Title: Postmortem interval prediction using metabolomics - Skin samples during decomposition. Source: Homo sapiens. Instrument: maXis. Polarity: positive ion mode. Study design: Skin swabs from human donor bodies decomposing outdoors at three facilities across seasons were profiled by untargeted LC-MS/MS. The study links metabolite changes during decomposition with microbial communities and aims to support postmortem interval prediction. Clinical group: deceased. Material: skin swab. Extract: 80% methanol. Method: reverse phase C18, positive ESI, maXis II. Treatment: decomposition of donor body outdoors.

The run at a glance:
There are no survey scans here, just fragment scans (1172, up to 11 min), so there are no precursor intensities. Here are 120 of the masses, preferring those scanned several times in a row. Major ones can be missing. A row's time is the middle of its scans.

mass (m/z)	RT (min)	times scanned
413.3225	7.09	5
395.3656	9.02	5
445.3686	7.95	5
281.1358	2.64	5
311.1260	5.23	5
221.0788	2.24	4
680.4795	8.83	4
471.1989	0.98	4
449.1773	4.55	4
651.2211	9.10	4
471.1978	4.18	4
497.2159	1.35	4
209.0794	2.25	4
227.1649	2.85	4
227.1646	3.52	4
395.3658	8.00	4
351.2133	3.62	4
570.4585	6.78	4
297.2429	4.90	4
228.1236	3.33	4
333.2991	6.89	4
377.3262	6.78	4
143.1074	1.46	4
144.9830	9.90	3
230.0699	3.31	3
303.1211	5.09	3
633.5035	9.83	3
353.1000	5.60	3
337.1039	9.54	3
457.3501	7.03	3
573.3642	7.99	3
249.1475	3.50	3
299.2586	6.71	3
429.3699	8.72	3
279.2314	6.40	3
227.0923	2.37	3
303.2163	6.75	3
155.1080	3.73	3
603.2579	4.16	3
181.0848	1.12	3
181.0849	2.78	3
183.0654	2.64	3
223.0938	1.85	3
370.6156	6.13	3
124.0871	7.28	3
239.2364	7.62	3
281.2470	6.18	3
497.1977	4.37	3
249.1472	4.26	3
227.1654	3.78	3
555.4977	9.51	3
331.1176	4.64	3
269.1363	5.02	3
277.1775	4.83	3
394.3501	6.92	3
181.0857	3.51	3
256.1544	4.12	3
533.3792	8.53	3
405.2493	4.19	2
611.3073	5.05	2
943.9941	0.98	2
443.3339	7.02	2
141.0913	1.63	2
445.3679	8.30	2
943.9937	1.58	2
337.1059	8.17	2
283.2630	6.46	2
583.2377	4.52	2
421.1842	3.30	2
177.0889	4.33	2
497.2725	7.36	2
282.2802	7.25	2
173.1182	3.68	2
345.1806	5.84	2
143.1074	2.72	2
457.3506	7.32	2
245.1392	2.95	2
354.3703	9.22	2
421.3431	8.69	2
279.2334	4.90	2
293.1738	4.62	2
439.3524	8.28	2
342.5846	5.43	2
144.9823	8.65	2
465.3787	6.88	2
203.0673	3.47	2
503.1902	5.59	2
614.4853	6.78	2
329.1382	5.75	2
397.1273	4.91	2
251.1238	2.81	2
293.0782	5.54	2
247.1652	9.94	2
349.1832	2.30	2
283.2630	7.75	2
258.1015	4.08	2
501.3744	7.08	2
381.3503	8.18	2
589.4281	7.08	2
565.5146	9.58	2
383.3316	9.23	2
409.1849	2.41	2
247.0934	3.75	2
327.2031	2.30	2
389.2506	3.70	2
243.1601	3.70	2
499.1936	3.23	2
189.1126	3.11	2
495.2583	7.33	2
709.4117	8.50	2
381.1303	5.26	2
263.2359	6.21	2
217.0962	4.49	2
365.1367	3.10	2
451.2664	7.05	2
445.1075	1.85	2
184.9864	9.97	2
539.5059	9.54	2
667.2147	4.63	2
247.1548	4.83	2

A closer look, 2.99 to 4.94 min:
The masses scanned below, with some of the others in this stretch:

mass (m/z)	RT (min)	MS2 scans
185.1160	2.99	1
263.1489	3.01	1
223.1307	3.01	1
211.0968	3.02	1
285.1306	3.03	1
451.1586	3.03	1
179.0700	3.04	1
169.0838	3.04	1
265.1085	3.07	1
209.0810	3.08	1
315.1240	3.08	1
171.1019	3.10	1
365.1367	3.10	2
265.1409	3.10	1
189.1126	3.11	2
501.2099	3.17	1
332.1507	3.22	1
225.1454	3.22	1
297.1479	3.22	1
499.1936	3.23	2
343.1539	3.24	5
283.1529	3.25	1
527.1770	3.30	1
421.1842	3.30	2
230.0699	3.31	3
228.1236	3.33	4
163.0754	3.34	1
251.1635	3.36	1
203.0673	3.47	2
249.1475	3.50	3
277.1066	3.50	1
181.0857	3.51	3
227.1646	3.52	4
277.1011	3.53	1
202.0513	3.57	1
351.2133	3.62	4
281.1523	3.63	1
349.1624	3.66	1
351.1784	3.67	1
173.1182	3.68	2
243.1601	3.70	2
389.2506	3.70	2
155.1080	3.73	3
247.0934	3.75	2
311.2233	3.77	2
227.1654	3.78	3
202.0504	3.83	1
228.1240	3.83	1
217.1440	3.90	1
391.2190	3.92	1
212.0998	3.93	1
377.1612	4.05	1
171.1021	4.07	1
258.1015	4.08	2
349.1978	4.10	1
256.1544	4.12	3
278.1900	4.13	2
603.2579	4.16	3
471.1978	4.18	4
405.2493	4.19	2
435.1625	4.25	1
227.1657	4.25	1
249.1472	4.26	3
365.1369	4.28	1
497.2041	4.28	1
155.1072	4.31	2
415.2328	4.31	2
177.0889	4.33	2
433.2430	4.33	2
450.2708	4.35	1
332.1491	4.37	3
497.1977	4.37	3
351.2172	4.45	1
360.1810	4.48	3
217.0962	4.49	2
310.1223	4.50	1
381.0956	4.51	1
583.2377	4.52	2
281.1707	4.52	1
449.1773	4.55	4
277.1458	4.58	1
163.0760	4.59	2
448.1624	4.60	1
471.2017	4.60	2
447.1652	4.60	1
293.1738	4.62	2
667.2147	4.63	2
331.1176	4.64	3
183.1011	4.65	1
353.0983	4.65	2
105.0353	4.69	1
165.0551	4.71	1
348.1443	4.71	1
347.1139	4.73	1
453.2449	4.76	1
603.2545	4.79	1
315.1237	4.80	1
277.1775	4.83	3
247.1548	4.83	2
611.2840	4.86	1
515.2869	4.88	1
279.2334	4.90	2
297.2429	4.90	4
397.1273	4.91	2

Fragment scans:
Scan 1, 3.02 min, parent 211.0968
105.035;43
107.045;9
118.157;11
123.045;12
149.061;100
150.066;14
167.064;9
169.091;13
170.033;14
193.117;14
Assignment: Tentative composition C11H15O4+. Confidence 0.60.
Assigned peaks:
- 105.035: C7H5O+
- 123.045: C7H7O2+ loss of C4H8O2
- 149.061: C9H9O2+ loss of C2H6O2
Possible structures for C11H14O4 [M+H]+ (probability):
- 2-(2-Hydroxyethoxy)ethyl benzoate, O=C(OCCOCCO)c1ccccc1 (0.14)
- other (0.86)

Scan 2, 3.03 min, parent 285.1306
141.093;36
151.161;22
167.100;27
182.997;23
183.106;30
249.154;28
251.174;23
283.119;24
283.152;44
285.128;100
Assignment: Composition C12H22NaO6+; not identified further. This ion alone may not settle the call. Much of the strong signal is not assigned to this ion.

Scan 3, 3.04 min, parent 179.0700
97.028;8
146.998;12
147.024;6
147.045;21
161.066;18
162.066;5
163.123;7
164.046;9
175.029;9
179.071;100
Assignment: [M+H]+ of C10H10O3; best candidate, uncertain: Methyl 4-hydroxycinnamate, COC(=O)C=Cc1ccc(O)cc1.

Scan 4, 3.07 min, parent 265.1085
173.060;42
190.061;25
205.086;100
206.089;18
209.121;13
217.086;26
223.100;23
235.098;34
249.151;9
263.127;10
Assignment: Composition C14H17O5+; not identified further. A better scan would help confirm this. Confidence 0.98.
Assigned peaks:
- 173.060: C11H9O2+ loss of C3H8O3
- 205.086: C12H13O3+ loss of C2H4O2
- 217.086: C13H13O3+ loss of CH4O2
- 235.098: C13H15O4+ loss of CH2O

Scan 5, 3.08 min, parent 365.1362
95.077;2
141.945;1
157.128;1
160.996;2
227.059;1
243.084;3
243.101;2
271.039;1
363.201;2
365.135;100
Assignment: Composition C20H22NaO5+; not identified further. This ion alone may not settle the call.

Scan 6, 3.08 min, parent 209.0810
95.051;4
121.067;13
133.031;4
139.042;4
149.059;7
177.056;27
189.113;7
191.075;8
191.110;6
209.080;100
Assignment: Composition C11H13O4+; not identified further.

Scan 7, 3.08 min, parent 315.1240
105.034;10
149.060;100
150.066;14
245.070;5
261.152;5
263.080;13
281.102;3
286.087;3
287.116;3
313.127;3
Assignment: Likely Diethylene glycol dibenzoate, O=C(OCCOCCOC(=O)c1ccccc1)c1ccccc1 (C18H18O5, [M+H]+). A better scan would help confirm this. Confidence 0.87.
Assigned peaks:
- 105.034: C7H5O+ benzoyl
- 149.060: C9H9O2+ (piece *CCOC(=O)c1ccccc1)
Possible structures for C18H18O5 [M+H]+ (probability):
- Diethylene glycol dibenzoate, O=C(OCCOCCOC(=O)c1ccccc1)c1ccccc1 (0.87)
- other (0.13)

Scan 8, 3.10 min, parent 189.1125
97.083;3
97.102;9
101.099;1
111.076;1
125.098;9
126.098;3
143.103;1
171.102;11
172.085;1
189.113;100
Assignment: [M+H]+ of C9H16O4; best candidate, uncertain: Azelaic acid, O=C(O)CCCCCCCC(=O)O. Confidence 0.68. Class: Fatty Acyls.
Assigned peaks:
- 97.102: C7H13+ loss of C2H4O4
- 125.098: C8H13O+ loss of CH2O2 + H2O
- 171.102: C9H15O3+ loss of H2O
- 189.113: C9H17O4+ (precursor)
Possible structures for C9H16O4 [M+H]+ (probability):
- Azelaic acid, O=C(O)CCCCCCCC(=O)O (0.68)
- other (0.32)

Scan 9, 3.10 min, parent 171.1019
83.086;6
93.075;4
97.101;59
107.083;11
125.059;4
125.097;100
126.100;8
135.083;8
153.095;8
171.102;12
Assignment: Appears at about the same time as scan 8, and together they fit one molecule, C9H16O4, as [M+H]+ there and [M+H-H2O]+ here. That would make the ion C9H15O3+.
Assigned peaks:
- 83.086: C6H11+ loss of C3H4O3
- 97.101: C7H13+ loss of C2H2O3
- 125.059: C7H9O2+ loss of C2H6O
- 125.097: C8H13O+ loss of CH2O2
- 171.102: C9H15O3+ (precursor)

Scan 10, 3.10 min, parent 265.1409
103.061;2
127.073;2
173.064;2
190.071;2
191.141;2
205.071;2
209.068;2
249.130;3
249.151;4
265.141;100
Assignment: Tentative composition C15H21O4+. A better scan would help confirm this.

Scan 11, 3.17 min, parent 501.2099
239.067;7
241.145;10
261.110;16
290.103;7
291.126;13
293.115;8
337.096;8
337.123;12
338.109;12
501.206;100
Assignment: Tentative composition C25H34NaO9+. This ion alone may not settle the call. Confidence 0.68.
Assigned peaks:
- 239.067: C13H12NaO3+
- 241.145: C13H21O4+
- 291.126: C16H19O5+
- 293.115: C17H18NaO3+
- 501.206: C25H34NaO9+ (precursor)

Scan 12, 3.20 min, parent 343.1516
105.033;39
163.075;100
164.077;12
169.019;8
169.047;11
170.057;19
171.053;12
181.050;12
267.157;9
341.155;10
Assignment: [M+H]+ of C20H22O5; best candidate, uncertain: Di(propylene glycol) dibenzoate, CC(COCC(C)OC(=O)c1ccccc1)OC(=O)c1ccccc1. Confidence 0.52. Class: Benzene and substituted derivatives.
Assigned peaks:
- 105.033: C7H5O+
- 163.075: C10H11O2+
- 181.050: C9H9O4+
Possible structures for C20H22O5 [M+H]+ (probability):
- Di(propylene glycol) dibenzoate, CC(COCC(C)OC(=O)c1ccccc1)OC(=O)c1ccccc1 (0.52)
- 3-(3-benzoyloxypropoxy)propyl benzoate, O=C(OCCCOCCCOC(=O)c1ccccc1)c1ccccc1 (0.08)
- 2-(2-benzoyloxypropoxy)propyl benzoate, CC(COC(=O)c1ccccc1)OCC(C)OC(=O)c1ccccc1 (0.07)
- 3-(2-benzoyloxypropoxy)propyl benzoate, CC(COCCCOC(=O)c1ccccc1)OC(=O)c1ccccc1 (0.03)
- other (0.30)

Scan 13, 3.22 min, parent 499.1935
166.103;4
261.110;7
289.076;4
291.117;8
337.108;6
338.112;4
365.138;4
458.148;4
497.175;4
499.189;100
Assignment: Tentative composition C25H32NaO9+. This ion alone may not settle the call.

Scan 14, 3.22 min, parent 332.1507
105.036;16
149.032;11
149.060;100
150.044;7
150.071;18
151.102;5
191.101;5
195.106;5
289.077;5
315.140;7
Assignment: Composition C18H22NO5+; not identified further. A better scan would help confirm this. Confidence 0.96.
Assigned peaks:
- 149.060: C9H9O2+

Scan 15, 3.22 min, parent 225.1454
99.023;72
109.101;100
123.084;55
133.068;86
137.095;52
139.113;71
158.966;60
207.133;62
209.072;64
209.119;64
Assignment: Tentative composition C13H21O3+. A better scan would help confirm this.

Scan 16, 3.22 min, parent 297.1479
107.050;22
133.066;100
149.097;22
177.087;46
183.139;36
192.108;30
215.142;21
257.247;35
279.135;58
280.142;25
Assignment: Composition C19H21O3+; not identified further. A better scan would help confirm this. Much of the strong signal is not assigned to this ion.

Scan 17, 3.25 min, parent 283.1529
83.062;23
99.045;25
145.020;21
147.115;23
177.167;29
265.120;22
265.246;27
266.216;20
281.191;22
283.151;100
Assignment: Tentative composition C15H23O5+. A better scan would help confirm this. Much of the strong signal is not assigned to this ion.

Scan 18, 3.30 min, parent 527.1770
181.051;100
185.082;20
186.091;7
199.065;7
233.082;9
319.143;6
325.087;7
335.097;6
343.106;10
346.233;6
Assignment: Ion C24H31O13+, likely [M+H]+ of C24H30O13; structure open. A better scan would help confirm this. Confidence 0.75.
Assigned peaks:
- 181.051: C9H9O4+
- 185.082: C9H13O4+
- 233.082: C13H13O4+
- 335.097: C13H19O10+
- 343.106: C15H19O9+
Possible structures for C24H30O13 [M+H]+ (probability):
- COc1cc(C(=O)OCC2OC(Oc3cc(OC)c(OC)c(OC)c3)C(O)C(O)C2O)cc(OC)c1O (0.15)
- COc1cc(OC)c(OC2OC(COC(=O)c3cc(OC)c(O)c(OC)c3)C(O)C(O)C2O)c(OC)c1 (in silico) (0.03)
- other (0.82)

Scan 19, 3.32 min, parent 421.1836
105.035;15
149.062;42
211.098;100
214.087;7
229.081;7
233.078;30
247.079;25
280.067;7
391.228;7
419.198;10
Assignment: [2M+H]+ of C11H14O4; best candidate, uncertain: 2-(2-Hydroxyethoxy)ethyl benzoate, O=C(OCCOCCO)c1ccccc1. Confidence 0.70. Class: Benzene and substituted derivatives. This ion alone may not settle the call.
Assigned peaks:
- 105.035: C7H5O+
- 211.098: C11H15O4+
- 247.079: C10H15O7+

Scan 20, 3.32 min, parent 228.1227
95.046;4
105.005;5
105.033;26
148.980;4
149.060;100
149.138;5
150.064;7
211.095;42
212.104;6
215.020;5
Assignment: Comes out with scan 19, and the two masses fit one molecule, C11H14O4, as [2M+H]+ there and [M+NH4]+ here. Likely 2-(2-Hydroxyethoxy)ethyl benzoate, O=C(OCCOCCO)c1ccccc1 (C11H14O4, [M+NH4]+). Confidence 0.73.
Assigned peaks:
- 105.033: C7H5O+ benzoyl
- 149.060: C9H9O2+ (piece *CCOC(=O)c1ccccc1)
- 211.095: C11H15O4+ loss of NH3
Possible structures for C11H14O4 [M+NH4]+ (probability):
- 2-(2-Hydroxyethoxy)ethyl benzoate, O=C(OCCOCCO)c1ccccc1 (0.73)
- other (0.27)

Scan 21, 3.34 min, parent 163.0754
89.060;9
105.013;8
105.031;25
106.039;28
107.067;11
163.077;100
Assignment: Composition C10H11O2+; not identified further. A better scan would help confirm this.

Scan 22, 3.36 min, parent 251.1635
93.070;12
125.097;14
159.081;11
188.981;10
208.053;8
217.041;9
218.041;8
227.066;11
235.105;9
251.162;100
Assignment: Tentative composition C15H23O3+.

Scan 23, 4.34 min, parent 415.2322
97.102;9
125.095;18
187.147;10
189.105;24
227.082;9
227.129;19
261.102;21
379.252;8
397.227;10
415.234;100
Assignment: Composition C21H35O8+; not identified further. Possibly formed in the source.

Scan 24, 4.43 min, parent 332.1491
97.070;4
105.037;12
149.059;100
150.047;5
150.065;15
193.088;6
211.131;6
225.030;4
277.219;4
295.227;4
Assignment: Composition C18H22NO5+; not identified further. A better scan would help confirm this. Confidence 0.96.
Assigned peaks:
- 149.059: C9H9O2+
- 193.088: C11H13O3+
- 211.131: C12H19O3+

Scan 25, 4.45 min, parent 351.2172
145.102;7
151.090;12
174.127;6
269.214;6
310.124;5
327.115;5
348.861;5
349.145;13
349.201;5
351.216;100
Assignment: Tentative composition C20H31O5+. A better scan would help confirm this.

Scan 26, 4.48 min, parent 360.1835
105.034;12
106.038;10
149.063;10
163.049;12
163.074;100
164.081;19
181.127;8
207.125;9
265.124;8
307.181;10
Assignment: Ion C20H26NO5+, likely [M+H]+ of C20H25NO5; structure open. A better scan would help confirm this. Confidence 0.73.
Assigned peaks:
- 105.034: C7H5O+
- 163.074: C10H11O2+
- 207.125: C9H19O5+
- 265.124: C18H17O2+

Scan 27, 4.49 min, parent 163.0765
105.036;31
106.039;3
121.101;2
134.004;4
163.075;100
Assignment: Tentative composition C10H11O2+. A better scan would help confirm this.

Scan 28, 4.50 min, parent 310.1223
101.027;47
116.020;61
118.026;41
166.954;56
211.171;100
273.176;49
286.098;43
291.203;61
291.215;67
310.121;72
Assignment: Tentative composition C12H25NO4PS+. A better scan would help confirm this. Much of the strong signal is not assigned to this ion.

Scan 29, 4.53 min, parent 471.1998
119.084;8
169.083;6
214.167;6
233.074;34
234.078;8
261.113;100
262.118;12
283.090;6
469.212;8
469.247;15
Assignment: Ion C24H32NaO8+, likely [M+Na]+ of C24H32O8; structure open. A better scan would help confirm this. Confidence 0.76.
Assigned peaks:
- 169.083: C7H14NaO3+

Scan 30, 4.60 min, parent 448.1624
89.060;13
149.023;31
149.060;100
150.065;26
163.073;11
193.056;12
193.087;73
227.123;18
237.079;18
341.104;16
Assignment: Fragments with one fitting formula: 89.060 C4H9O2+.

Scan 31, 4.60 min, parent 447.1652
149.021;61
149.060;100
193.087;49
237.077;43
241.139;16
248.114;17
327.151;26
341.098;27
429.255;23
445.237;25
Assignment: Ion C23H27O9+, likely [M+H]+ of C23H26O9; structure open. Confidence 0.87. Class: Benzene and substituted derivatives. A better scan would help confirm this.
Assigned peaks:
- 149.060: C9H9O2+
- 193.087: C11H13O3+
- 237.077: C12H13O5+
- 341.098: C19H17O6+
Possible structures for C23H26O9 [M+H]+ (probability):
- O=C(OCCOCCOC(=O)c1ccccc1C(=O)OCCOCCO)c1ccccc1 (in silico) (0.18)
- other (0.82)

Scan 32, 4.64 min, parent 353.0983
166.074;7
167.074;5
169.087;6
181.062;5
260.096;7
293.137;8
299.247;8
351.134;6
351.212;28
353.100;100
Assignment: Tentative composition C18H18NaO6+. This ion alone may not settle the call.

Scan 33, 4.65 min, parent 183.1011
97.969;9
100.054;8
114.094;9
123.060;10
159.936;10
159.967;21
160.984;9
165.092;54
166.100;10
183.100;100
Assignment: Ion C10H15O3+, likely [M+H]+ of C10H14O3; structure open. Confidence 0.73.
Assigned peaks:
- 165.092: C10H13O2+ loss of H2O
- 183.100: C10H15O3+ (precursor)
Possible structures for C10H14O3 [M+H]+ (probability):
- spiro[1,3-dioxolane-2,5'-bicyclo[4.2.0]octane]-2'-one, O=C1CCC2(OCCO2)C2CCC12 (0.13)
- 1-(3,4-dimethoxyphenyl)ethanol, COc1ccc(C(C)O)cc1OC (0.03)
- other (0.84)

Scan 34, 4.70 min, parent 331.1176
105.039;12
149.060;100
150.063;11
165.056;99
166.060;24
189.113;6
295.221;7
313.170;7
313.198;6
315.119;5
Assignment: Ion C18H19O6+, likely [M+H]+ of C18H18O6; structure open. Confidence 0.92. Class: Benzene and substituted derivatives. A better scan would help confirm this.
Assigned peaks:
- 149.060: C9H9O2+
- 165.056: C9H9O3+
Possible structures for C18H18O6 [M+H]+ (probability):
- O=C(OCCOCCOC(=O)c1ccc(O)cc1)c1ccccc1 (in silico) (0.07)
- O=C(OCCOCCOC(=O)c1ccccc1O)c1ccccc1 (in silico) (0.04)
- other (0.89)

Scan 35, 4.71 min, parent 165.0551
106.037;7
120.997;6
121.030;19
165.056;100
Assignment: Composition C9H9O3+; not identified further. A better scan would help confirm this. Confidence 0.98.
Assigned peaks:
- 121.030: C7H5O2+ loss of C2H4O
- 165.056: C9H9O3+ (precursor)

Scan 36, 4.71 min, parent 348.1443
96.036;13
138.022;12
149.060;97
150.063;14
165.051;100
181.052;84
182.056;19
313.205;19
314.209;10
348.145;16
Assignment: Appears at about the same time as scan 34, and together they fit one molecule, C18H18O6, as [M+H]+ there and [M+NH4]+ here. So this ion is probably C18H22NO6+.
Assigned peaks:
- 149.060: C9H9O2+
- 348.145: C18H22NO6+ (precursor)

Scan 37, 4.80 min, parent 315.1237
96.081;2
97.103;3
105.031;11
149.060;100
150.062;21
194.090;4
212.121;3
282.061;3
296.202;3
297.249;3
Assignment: Likely Diethylene glycol dibenzoate, O=C(OCCOCCOC(=O)c1ccccc1)c1ccccc1 (C18H18O5, [M+H]+). Confidence 0.85.
Assigned peaks:
- 149.060: C9H9O2+ (piece *CCOC(=O)c1ccccc1)
Possible structures for C18H18O5 [M+H]+ (probability):
- Diethylene glycol dibenzoate, O=C(OCCOCCOC(=O)c1ccccc1)c1ccccc1 (0.85)
- other (0.15)

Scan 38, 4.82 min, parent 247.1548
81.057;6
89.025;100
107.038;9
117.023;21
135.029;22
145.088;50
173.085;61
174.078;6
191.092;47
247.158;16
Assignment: Composition C12H23O5+; not identified further. A better scan would help confirm this. Much of the strong signal is not assigned to this ion.

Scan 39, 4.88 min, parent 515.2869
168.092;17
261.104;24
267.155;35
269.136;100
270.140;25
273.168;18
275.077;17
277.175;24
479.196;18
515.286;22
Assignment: Tentative composition C24H44NaO10+. This ion alone may not settle the call.

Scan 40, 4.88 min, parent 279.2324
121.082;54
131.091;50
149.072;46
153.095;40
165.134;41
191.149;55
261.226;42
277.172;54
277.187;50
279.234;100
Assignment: Composition C18H31O2+; not identified further. A better scan would help confirm this. Much of the strong signal is not assigned to this ion.

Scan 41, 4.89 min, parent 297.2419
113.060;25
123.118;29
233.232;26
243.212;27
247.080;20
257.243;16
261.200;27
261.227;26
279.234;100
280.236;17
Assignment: Composition C18H33O3+; not identified further.

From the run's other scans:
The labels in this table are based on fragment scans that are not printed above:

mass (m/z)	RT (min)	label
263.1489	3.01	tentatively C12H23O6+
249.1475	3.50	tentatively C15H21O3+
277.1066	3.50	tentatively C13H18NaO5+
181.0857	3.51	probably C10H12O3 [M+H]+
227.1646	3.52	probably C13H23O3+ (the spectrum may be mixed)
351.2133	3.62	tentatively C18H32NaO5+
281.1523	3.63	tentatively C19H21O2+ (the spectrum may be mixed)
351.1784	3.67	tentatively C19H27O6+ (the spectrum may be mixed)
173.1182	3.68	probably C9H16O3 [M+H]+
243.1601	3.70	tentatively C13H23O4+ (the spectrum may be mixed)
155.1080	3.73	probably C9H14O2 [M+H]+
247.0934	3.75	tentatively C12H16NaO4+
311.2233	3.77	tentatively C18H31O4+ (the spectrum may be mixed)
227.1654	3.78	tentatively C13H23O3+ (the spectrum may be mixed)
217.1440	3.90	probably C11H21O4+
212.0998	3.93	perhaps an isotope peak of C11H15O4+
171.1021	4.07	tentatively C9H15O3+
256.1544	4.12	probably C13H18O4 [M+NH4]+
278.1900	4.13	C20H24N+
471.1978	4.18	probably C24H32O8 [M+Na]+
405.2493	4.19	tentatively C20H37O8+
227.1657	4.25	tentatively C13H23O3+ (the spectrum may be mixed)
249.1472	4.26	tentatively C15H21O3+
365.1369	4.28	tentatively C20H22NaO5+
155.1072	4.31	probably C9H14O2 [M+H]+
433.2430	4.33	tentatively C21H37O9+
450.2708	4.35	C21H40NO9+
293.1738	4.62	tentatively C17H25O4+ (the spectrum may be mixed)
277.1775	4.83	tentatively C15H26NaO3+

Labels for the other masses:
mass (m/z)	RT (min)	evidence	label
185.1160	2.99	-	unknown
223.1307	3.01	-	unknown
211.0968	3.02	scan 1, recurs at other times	tentatively C11H15O4+ (perhaps background, or a peak's tail)
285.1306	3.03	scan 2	probably C12H22NaO6+ (the spectrum may be mixed)
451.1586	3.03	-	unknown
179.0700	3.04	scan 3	tentatively Methyl 4-hydroxycinnamate, C10H10O3 [M+H]+
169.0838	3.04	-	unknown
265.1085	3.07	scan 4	probably C14H17O5+
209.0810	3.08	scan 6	probably C11H13O4+
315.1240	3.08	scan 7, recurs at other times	likely Diethylene glycol dibenzoate, C18H18O5 [M+H]+, usually a lab contaminant (perhaps background, or a peak's tail)
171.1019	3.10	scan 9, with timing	probably [M+H-H2O]+ of the molecule that gives 189.1126 (tentatively Azelaic acid)
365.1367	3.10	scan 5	probably C20H22NaO5+
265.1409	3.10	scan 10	tentatively C15H21O4+
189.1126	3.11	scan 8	tentatively Azelaic acid, C9H16O4 [M+H]+
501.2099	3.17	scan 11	tentatively C25H34NaO9+
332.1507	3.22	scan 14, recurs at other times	probably C18H22NO5+ (perhaps background, or a peak's tail)
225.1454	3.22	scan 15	tentatively C13H21O3+
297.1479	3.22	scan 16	probably C19H21O3+ (the spectrum may be mixed)
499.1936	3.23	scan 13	tentatively C25H32NaO9+
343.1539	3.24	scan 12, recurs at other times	tentatively Di(propylene glycol) dibenzoate, C20H22O5 [M+H]+, usually a lab contaminant (perhaps background, or a peak's tail)
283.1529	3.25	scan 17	tentatively C15H23O5+ (the spectrum may be mixed)
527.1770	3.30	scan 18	probably C24H30O13 [M+H]+
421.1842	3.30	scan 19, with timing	probably [2M+H]+ of the molecule that gives 228.1236 (likely 2-(2-Hydroxyethoxy)ethyl benzoate), usually a lab contaminant
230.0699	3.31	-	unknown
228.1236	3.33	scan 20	likely 2-(2-Hydroxyethoxy)ethyl benzoate, C11H14O4 [M+NH4]+, usually a lab contaminant
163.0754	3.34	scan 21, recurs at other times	probably C10H11O2+ (perhaps background, or a peak's tail)
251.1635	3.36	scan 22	tentatively C15H23O3+
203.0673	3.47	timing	probably [M+Na]+ of the molecule that gives 181.0857 (C10H12O3)
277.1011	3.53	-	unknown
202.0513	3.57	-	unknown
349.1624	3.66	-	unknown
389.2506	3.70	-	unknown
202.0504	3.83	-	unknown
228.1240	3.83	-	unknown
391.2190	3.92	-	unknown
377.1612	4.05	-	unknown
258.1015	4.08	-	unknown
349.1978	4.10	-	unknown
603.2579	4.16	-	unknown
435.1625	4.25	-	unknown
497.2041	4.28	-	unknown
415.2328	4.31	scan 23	probably C21H35O8+
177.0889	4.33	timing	probably [M+Na]+ of the molecule that gives 155.1072 (C9H14O2)
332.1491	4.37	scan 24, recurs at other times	probably C18H22NO5+ (perhaps background, or a peak's tail)
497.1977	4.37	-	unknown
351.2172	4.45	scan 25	tentatively C20H31O5+
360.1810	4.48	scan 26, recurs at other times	probably C20H25NO5 [M+H]+ (perhaps background, or a peak's tail)
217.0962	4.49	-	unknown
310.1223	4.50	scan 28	tentatively C12H25NO4PS+ (the spectrum may be mixed)
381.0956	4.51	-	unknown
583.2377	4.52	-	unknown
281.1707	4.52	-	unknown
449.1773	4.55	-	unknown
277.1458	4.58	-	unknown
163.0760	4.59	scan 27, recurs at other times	tentatively C10H11O2+ (perhaps background, or a peak's tail)
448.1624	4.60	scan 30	unknown
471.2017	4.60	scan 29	probably C24H32O8 [M+Na]+
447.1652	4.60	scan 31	probably C23H26O9 [M+H]+
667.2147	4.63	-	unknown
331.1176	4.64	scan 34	probably C18H18O6 [M+H]+
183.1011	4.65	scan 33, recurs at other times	probably C10H14O3 [M+H]+ (perhaps background, or a peak's tail)
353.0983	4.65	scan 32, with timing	probably [M+Na]+ of the molecule that gives 331.1176 (C18H18O6)
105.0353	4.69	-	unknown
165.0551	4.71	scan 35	probably C9H9O3+
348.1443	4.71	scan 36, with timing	probably [M+NH4]+ of the molecule that gives 331.1176 (C18H18O6)
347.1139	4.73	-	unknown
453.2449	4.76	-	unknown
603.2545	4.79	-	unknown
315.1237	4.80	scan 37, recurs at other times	likely Diethylene glycol dibenzoate, C18H18O5 [M+H]+, usually a lab contaminant (perhaps background, or a peak's tail)
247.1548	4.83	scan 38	probably C12H23O5+ (the spectrum may be mixed)
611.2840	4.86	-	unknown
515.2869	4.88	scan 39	tentatively C24H44NaO10+
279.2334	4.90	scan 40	probably C18H31O2+ (the spectrum may be mixed)
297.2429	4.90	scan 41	probably C18H33O3+
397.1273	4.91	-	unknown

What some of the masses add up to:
- At 3.11 min, 2 masses probably come from one molecule, tentatively Azelaic acid (C9H16O4): 189.1126 [M+H]+ and 171.1019 [M+H-H2O]+.
- At 3.33 min, 2 masses probably come from one molecule, likely 2-(2-Hydroxyethoxy)ethyl benzoate (C11H14O4), usually a lab contaminant: 228.1236 [M+NH4]+ and 421.1842 [2M+H]+.
- At 3.51 min, 2 masses probably come from one molecule, C10H12O3: 181.0857 [M+H]+ and 203.0673 [M+Na]+.
- At 4.31 min, 2 masses probably come from one molecule, C9H14O2: 155.1072 [M+H]+ and 177.0889 [M+Na]+.
- At 4.64 min, 3 masses probably come from one molecule, C18H18O6: 331.1176 [M+H]+, 353.0983 [M+Na]+ and 348.1443 [M+NH4]+.